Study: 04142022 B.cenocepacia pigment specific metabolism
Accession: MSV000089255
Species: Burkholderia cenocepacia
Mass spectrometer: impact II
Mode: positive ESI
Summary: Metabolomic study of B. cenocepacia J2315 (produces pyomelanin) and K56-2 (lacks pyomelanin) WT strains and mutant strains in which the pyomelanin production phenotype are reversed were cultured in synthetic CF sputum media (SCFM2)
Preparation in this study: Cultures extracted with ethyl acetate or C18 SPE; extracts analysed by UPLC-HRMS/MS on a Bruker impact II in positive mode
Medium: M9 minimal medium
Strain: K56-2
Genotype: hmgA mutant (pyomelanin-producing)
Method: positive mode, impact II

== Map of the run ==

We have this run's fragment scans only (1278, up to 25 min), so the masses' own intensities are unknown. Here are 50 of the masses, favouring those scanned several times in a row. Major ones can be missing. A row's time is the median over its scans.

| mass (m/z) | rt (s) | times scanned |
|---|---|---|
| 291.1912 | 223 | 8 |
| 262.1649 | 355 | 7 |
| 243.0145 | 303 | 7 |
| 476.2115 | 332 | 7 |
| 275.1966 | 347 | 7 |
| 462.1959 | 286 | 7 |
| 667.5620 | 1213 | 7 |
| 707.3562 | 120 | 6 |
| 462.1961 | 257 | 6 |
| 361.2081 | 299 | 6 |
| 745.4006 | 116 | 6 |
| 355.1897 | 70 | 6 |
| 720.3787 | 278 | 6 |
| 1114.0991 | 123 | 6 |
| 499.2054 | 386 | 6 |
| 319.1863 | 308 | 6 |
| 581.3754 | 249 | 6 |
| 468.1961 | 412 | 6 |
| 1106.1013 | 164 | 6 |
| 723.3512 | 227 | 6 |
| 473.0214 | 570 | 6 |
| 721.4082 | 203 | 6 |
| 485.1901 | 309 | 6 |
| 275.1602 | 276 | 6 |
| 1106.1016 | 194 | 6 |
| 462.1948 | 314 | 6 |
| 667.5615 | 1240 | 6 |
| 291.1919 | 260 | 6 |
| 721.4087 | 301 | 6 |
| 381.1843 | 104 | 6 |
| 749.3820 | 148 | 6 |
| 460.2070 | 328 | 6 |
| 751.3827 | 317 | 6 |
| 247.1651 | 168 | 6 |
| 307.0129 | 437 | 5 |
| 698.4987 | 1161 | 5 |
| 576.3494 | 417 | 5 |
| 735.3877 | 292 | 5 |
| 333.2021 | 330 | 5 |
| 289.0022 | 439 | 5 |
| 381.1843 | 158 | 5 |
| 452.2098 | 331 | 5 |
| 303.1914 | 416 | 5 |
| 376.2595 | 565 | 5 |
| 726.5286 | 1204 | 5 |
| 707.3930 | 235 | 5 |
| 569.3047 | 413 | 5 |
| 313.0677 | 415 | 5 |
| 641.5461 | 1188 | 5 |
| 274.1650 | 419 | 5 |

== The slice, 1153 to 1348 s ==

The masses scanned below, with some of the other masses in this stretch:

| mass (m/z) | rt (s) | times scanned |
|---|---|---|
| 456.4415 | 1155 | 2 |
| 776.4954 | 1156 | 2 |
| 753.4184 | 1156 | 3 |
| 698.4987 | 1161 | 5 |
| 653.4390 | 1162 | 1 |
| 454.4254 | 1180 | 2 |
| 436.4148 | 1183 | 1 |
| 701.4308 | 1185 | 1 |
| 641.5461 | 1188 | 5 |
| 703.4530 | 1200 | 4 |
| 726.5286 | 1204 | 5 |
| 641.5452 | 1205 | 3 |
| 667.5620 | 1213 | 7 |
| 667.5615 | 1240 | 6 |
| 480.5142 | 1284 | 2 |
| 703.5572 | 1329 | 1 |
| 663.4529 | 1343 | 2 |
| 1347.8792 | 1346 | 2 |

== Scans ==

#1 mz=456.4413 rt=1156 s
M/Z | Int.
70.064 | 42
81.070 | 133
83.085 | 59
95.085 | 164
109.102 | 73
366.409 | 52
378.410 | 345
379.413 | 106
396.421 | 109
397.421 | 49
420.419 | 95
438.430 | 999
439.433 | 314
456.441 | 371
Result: Likely the lipid Cer 28:0;O2 (C28H57NO3, [M+H]+). (p = 0.85).
Annotated peaks:
456.441 precursor
438.430 C28H56NO2+ (H2O lost)
420.419 C28H54NO+ (2 H2O lost)
396.421 C26H54NO+ (C2H4O2 lost)
378.410 C26H52N+ (C2H6O3 lost)
366.409 C25H52N+ (C3H6O3 lost)
109.102 C8H13+
95.085 C7H11+
83.085 C6H11+
81.070 C6H9+
70.064 C4H8N+

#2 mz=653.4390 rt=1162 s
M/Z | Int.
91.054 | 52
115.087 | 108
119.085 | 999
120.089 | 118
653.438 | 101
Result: Ion formula probably C40H61O7+. This ion alone may not settle the call. (p = 0.73).
Annotated peaks:
653.438 precursor
119.085 C9H11+
91.054 C7H7+

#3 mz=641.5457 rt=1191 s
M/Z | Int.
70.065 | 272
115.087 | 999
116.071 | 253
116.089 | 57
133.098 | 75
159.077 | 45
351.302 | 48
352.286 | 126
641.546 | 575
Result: C37H73N2O6+; most likely C37H72N2O6 as [M+H]+. No structure assigned. (p = 0.84). Likely class: Carboxylic acids and derivatives.
Annotated peaks:
641.546 precursor
352.286 C21H38NO3+
159.077 C6H11N2O3+
133.098 C5H13N2O2+
116.071 C5H10NO2+
115.087 C5H11N2O+
70.065 C4H8N+

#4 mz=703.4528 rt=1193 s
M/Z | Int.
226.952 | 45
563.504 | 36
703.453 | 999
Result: Ion formula probably C42H64NaO7+. This ion alone may not settle the call.

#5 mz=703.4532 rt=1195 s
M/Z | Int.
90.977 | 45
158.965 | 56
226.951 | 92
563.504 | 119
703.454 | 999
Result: Ion formula probably C42H64NaO7+. This ion alone may not settle the call.

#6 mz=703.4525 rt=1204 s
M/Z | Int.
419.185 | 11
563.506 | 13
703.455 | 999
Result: Ion formula probably C42H64NaO7+. This ion alone may not settle the call.

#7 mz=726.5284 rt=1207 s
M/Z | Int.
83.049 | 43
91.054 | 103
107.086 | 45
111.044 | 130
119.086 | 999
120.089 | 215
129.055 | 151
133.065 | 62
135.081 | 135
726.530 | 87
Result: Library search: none. No formula scored well. Low-mass fragments fit 119.086 C9H11+, 91.054 C7H7+.

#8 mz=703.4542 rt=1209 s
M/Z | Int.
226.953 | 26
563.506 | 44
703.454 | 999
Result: Ion formula probably C42H64NaO7+. This ion alone may not settle the call.

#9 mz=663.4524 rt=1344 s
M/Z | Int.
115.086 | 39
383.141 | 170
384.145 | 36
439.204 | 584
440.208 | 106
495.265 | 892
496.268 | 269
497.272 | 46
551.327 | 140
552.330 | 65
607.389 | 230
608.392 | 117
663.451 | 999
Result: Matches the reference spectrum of Tris(2,4-di-tert-butylphenyl)phosphate. Formula C42H63O4P, ion [M+H]+, structure CC(C)(C)c1ccc(OP(=O)(Oc2ccc(C(C)(C)C)cc2C(C)(C)C)Oc2ccc(C(C)(C)C)cc2C(C)(C)C)c(C(C)(C)C)c1. Belongs to Organic phosphoric acids and derivatives.
Annotated peaks:
663.451 precursor
607.389 C38H56O4P+ (C4H8 lost)
551.327 C34H48O4P+
495.265 C30H40O4P+
439.204 C26H32O4P+
383.141 C22H24O4P+

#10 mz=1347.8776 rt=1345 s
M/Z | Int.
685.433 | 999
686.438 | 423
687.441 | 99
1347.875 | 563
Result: Elutes with scan 9, and the two masses fit one molecule, C42H63O4P, as [M+H]+ there and [2M+Na]+ here. That would make the ion C84H126NaO8P2+.

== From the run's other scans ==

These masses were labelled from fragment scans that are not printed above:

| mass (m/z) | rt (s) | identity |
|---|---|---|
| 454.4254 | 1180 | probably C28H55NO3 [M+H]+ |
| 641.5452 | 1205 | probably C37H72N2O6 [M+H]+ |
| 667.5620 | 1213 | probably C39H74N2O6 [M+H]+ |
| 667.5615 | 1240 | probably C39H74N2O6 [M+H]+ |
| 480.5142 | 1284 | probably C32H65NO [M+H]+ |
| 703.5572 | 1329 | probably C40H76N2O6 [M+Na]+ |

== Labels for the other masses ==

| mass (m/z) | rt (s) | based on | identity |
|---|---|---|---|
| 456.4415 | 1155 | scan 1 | likely Cer 28:0;O2, C28H57NO3 [M+H]+ |
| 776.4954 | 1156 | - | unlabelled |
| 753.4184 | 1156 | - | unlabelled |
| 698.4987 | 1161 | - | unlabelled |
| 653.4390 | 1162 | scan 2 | tentatively C40H61O7+ |
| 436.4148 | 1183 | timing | probably [M+H-H2O]+ of the molecule that gives 454.4254 (C28H55NO3) |
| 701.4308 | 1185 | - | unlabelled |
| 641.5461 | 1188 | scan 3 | probably C37H72N2O6 [M+H]+ |
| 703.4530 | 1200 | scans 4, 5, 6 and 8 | tentatively C42H64NaO7+ |
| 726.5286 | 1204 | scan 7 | unlabelled |
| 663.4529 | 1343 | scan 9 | putatively Tris(2,4-di-tert-butylphenyl)phosphate, C42H63O4P [M+H]+, usually a lab contaminant |
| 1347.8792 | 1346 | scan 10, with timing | probably [2M+Na]+ of the molecule that gives 663.4529 (putatively Tris(2,4-di-tert-butylphenyl)phosphate), usually a lab contaminant |

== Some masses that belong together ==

- At 1180 s, 2 masses probably come from one molecule, C28H55NO3: 454.4254 [M+H]+ and 436.4148 [M+H-H2O]+.
- At 1343 s, 2 masses probably come from one molecule, putatively Tris(2,4-di-tert-butylphenyl)phosphate (C42H63O4P), usually a lab contaminant: 663.4529 [M+H]+ and 1347.8792 [2M+Na]+.